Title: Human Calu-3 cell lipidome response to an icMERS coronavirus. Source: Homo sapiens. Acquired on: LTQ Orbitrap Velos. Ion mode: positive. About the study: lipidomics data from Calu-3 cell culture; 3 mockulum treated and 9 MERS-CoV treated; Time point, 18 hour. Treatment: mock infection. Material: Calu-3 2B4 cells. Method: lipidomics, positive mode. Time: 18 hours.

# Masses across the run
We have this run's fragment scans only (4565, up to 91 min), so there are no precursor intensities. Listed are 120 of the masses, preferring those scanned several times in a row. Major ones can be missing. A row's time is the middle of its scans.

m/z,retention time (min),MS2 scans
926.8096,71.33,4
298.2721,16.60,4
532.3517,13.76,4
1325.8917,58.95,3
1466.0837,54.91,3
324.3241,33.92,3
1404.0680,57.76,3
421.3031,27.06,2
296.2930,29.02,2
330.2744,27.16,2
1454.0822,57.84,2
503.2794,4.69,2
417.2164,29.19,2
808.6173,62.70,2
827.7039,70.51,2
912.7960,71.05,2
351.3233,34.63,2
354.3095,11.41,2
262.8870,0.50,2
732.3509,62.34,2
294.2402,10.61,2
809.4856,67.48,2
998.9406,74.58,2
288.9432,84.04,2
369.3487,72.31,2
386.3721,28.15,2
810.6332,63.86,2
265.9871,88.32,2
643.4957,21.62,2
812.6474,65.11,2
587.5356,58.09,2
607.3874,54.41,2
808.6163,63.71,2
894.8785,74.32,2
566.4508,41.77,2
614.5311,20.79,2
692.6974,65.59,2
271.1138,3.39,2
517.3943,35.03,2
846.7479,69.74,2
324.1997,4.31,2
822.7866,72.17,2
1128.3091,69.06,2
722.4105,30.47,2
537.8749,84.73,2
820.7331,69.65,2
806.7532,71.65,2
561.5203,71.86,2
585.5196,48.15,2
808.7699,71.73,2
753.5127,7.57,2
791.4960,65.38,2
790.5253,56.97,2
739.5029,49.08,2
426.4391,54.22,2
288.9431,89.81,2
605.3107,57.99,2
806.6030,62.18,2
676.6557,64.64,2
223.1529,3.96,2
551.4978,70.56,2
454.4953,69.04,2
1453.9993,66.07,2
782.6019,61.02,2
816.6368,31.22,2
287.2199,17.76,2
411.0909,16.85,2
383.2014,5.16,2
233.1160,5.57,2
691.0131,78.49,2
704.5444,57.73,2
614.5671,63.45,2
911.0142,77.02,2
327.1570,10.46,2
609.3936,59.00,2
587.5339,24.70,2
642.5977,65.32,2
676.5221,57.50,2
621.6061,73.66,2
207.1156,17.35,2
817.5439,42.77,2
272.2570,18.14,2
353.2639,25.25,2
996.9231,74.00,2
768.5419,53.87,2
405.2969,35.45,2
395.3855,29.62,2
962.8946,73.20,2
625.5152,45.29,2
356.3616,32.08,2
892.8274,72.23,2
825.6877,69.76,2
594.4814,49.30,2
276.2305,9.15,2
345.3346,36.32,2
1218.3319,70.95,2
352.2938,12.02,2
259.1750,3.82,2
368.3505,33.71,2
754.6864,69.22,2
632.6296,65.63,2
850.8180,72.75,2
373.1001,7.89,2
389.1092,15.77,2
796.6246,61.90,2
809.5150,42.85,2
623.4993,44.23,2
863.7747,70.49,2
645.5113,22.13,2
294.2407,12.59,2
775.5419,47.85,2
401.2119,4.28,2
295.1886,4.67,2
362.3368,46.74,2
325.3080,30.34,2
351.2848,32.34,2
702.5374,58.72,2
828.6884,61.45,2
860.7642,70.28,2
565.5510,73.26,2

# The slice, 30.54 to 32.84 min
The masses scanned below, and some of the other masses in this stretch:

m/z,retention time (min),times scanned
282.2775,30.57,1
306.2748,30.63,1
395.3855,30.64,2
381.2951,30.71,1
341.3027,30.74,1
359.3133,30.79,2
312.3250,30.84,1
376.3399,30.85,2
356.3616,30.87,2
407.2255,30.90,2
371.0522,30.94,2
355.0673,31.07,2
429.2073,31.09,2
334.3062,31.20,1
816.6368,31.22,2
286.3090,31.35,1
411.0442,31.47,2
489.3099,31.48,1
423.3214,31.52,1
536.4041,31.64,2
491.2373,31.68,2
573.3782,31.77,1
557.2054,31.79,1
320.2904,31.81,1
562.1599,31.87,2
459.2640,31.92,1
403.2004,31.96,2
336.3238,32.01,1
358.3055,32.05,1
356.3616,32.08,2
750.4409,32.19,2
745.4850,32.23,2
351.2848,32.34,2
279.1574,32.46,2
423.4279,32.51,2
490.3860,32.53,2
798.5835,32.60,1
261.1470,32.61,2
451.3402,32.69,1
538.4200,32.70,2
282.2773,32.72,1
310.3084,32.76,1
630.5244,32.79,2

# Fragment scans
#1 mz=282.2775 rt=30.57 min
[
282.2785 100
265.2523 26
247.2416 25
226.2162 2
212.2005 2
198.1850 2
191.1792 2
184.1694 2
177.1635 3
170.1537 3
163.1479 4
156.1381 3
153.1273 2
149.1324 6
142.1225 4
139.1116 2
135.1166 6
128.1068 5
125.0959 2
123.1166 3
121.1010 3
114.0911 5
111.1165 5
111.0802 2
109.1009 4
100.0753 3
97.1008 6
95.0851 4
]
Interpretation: Tentatively the lipid FA 18:1 amide (C18H35NO, [M+H]+).
Peak assignments: 95.0851: C7H11+; 97.1008: C7H13+; 100.0753: C5H10NO+; 109.1009: C8H13+; 111.0802: C7H11O+; 111.1165: C8H15+; 114.0911: C6H12NO+; 121.1010: C9H13+; 123.1166: C9H15+; 125.0959: C8H13O+; 128.1068: C7H14NO+; 135.1166: C10H15+; 139.1116: C9H15O+; 142.1225: C8H16NO+; 149.1324: C11H17+; 153.1273: C10H17O+; 156.1381: C9H18NO+; 170.1537: C10H20NO+; 184.1694: C11H22NO+; 198.1850: C12H24NO+; 212.2005: C13H26NO+; 226.2162: C14H28NO+; 247.2416: C18H31+; 265.2523: C18H33O+; 282.2785: C18H36NO+ (precursor)

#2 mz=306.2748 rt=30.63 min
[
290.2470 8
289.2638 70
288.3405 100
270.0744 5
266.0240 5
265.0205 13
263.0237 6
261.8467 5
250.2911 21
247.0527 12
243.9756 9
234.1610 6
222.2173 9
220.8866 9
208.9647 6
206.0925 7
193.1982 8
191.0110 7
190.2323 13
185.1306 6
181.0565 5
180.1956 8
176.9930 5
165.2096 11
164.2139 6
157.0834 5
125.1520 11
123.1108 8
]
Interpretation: Best ion formula, uncertain: C18H37NNaO+. This ion alone may not settle the call. Some main peaks are unassigned, so the spectrum may be mixed.

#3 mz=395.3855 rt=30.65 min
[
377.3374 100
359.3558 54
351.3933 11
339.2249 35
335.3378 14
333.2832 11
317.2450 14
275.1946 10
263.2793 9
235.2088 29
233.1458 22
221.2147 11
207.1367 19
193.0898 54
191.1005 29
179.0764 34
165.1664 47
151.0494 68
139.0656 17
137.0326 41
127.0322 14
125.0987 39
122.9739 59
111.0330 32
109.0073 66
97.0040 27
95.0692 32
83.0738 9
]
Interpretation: Composition C26H51O2+; not identified further. This scan alone may not settle the call. Some main peaks are unassigned, so the spectrum may be mixed.

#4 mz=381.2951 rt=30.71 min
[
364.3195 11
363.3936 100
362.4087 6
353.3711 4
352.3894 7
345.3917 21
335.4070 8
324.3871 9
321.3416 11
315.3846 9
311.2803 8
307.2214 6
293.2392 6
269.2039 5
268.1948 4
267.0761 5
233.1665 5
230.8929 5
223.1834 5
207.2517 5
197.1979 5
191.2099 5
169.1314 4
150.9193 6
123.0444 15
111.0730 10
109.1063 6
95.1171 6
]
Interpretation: Composition C21H42NaO4+; not identified further. This ion alone may not settle the call.

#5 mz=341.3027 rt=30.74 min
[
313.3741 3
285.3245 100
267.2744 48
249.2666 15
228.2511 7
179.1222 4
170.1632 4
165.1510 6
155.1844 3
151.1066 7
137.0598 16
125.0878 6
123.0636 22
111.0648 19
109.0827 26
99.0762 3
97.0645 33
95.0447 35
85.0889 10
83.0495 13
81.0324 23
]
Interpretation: Best ion formula, uncertain: C21H41O3+. This scan alone may not settle the call. Some main peaks are unassigned, so the spectrum may be mixed.

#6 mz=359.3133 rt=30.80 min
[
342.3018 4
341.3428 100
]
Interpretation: Best ion formula, uncertain: C21H43O4+. This scan alone may not settle the call. Some main peaks are unassigned, so the spectrum may be mixed.

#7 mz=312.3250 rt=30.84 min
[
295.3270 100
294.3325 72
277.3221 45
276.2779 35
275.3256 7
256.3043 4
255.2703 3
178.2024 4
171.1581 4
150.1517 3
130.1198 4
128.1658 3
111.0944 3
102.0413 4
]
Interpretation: Best ion formula, uncertain: C20H42NO+. This scan alone may not settle the call. Some main peaks are unassigned, so the spectrum may be mixed.

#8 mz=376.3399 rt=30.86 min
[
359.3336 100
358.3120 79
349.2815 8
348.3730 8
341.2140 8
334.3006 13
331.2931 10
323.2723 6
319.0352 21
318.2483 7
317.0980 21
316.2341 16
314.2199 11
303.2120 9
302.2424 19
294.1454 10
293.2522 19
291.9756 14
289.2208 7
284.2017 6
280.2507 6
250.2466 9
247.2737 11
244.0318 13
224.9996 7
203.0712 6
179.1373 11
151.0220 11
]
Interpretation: Best ion formula, uncertain: C21H46NO4+. This scan alone may not settle the call.

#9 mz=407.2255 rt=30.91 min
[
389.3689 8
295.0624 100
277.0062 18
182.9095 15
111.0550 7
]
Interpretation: Composition C20H39O4S2+; not identified further. This scan alone may not settle the call. Some main peaks are unassigned, so the spectrum may be mixed.

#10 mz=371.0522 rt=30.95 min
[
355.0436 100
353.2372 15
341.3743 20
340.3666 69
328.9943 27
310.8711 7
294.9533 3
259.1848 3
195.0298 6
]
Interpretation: Likely metal adduct ion. This scan alone may not settle the call.

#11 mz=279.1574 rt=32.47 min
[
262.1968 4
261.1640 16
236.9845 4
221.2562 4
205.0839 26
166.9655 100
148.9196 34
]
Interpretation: Composition C16H23O4+; not identified further. This scan alone may not settle the call. Some main peaks are unassigned, so the spectrum may be mixed.

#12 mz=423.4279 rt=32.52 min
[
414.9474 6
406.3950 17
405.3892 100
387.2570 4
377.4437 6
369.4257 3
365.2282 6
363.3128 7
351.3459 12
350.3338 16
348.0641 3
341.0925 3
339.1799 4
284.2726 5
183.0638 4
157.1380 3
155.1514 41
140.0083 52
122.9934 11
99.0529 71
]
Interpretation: Best ion formula, uncertain: C27H55N2O+. This scan alone may not settle the call. Some main peaks are unassigned, so the spectrum may be mixed.

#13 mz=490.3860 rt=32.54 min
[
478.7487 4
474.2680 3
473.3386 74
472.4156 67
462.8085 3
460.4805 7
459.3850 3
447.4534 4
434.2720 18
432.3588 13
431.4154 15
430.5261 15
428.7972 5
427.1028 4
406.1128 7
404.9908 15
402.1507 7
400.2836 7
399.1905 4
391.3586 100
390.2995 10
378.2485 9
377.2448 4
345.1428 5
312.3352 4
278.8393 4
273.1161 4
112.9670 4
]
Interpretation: Best ion formula, uncertain: C30H52NO4+. This scan alone may not settle the call.

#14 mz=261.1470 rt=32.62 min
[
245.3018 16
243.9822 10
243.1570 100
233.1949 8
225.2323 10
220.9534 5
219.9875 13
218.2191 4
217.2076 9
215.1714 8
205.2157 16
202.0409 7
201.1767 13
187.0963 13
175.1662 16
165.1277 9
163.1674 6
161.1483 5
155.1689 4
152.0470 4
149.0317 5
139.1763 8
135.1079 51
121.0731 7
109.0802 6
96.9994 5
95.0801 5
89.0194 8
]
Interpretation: Best ion formula, uncertain: C16H21O3+. This scan alone may not settle the call. Some main peaks are unassigned, so the spectrum may be mixed.

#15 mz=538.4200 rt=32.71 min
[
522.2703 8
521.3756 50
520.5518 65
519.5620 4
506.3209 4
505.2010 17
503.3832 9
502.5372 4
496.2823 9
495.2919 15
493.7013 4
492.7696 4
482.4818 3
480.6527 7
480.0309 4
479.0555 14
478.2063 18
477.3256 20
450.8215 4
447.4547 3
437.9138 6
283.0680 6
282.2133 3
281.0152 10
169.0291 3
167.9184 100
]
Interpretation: Composition C28H61NO6P+; not identified further. This scan alone may not settle the call.

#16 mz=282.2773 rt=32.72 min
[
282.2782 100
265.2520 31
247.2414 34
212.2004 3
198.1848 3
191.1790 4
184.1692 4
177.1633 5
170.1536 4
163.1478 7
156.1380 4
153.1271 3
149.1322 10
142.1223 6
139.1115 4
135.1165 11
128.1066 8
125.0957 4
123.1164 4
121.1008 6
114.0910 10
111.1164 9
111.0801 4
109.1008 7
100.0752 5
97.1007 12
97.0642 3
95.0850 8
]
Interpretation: Tentatively the lipid FA 18:1 amide (C18H35NO, [M+H]+).
Peak assignments: 95.0850: C7H11+; 97.0642: C6H9O+; 97.1007: C7H13+; 100.0752: C5H10NO+; 109.1008: C8H13+; 111.0801: C7H11O+; 111.1164: C8H15+; 114.0910: C6H12NO+; 121.1008: C9H13+; 123.1164: C9H15+; 125.0957: C8H13O+; 128.1066: C7H14NO+; 135.1165: C10H15+; 139.1115: C9H15O+; 142.1223: C8H16NO+; 149.1322: C11H17+; 153.1271: C10H17O+; 156.1380: C9H18NO+; 170.1536: C10H20NO+; 184.1692: C11H22NO+; 198.1848: C12H24NO+; 212.2004: C13H26NO+; 247.2414: C18H31+; 265.2520: C18H33O+; 282.2782: C18H36NO+ (precursor)

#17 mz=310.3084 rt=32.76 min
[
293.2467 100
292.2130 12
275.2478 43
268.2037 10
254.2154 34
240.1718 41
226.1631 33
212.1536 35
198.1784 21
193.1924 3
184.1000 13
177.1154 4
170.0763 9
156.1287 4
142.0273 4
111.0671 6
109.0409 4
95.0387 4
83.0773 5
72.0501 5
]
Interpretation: Best ion formula, uncertain: C20H40NO+. This scan alone may not settle the call. Some main peaks are unassigned, so the spectrum may be mixed.

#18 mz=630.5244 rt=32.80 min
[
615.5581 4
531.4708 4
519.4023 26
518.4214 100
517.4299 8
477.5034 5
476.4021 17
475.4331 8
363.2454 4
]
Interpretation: Likely inorganic or metal-containing ion. This scan alone may not settle the call.

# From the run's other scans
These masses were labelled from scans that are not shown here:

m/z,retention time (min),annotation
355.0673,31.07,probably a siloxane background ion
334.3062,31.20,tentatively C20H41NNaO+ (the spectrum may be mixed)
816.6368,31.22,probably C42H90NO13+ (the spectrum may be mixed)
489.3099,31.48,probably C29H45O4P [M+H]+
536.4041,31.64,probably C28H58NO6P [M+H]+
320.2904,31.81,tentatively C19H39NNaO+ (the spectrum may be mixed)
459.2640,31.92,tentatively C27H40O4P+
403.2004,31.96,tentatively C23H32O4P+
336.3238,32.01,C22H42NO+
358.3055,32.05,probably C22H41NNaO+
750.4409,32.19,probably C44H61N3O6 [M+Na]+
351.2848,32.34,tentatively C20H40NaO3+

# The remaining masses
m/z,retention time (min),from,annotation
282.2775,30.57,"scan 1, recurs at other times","tentatively FA 18:1 amide, C18H35NO [M+H]+, usually a lab contaminant (perhaps background, or a peak's tail)"
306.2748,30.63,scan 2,tentatively C18H37NNaO+ (the spectrum may be mixed)
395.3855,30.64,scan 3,probably C26H51O2+ (the spectrum may be mixed)
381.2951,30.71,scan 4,probably C21H42NaO4+
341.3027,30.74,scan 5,tentatively C21H41O3+ (the spectrum may be mixed)
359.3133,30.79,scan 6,tentatively C21H43O4+ (the spectrum may be mixed)
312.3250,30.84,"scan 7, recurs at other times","tentatively C20H42NO+ (the spectrum may be mixed) (perhaps background, or a peak's tail)"
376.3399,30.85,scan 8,tentatively C21H46NO4+
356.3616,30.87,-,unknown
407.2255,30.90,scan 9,probably C20H39O4S2+ (the spectrum may be mixed)
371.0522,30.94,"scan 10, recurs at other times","probably a metal adduct ion (perhaps background, or a peak's tail)"
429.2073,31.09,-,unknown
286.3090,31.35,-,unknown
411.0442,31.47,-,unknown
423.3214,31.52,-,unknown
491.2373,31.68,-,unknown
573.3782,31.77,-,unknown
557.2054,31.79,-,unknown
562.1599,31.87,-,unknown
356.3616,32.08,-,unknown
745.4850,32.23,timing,probably [M+NH4]+ of the molecule that gives 750.4409 (C44H61N3O6)
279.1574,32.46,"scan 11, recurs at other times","probably C16H23O4+ (the spectrum may be mixed) (perhaps background, or a peak's tail)"
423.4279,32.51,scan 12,tentatively C27H55N2O+ (the spectrum may be mixed)
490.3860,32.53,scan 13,tentatively C30H52NO4+
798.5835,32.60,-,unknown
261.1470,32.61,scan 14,tentatively C16H21O3+ (the spectrum may be mixed)
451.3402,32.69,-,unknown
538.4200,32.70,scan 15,probably C28H61NO6P+
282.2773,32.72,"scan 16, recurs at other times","tentatively FA 18:1 amide, C18H35NO [M+H]+, usually a lab contaminant (perhaps background, or a peak's tail)"
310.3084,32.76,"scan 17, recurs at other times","tentatively C20H40NO+ (the spectrum may be mixed) (perhaps background, or a peak's tail)"
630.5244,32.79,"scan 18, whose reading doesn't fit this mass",unknown

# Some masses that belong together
- At 32.19 min, 2 masses probably come from one molecule, C44H61N3O6: 750.4409 [M+Na]+ and 745.4850 [M+NH4]+.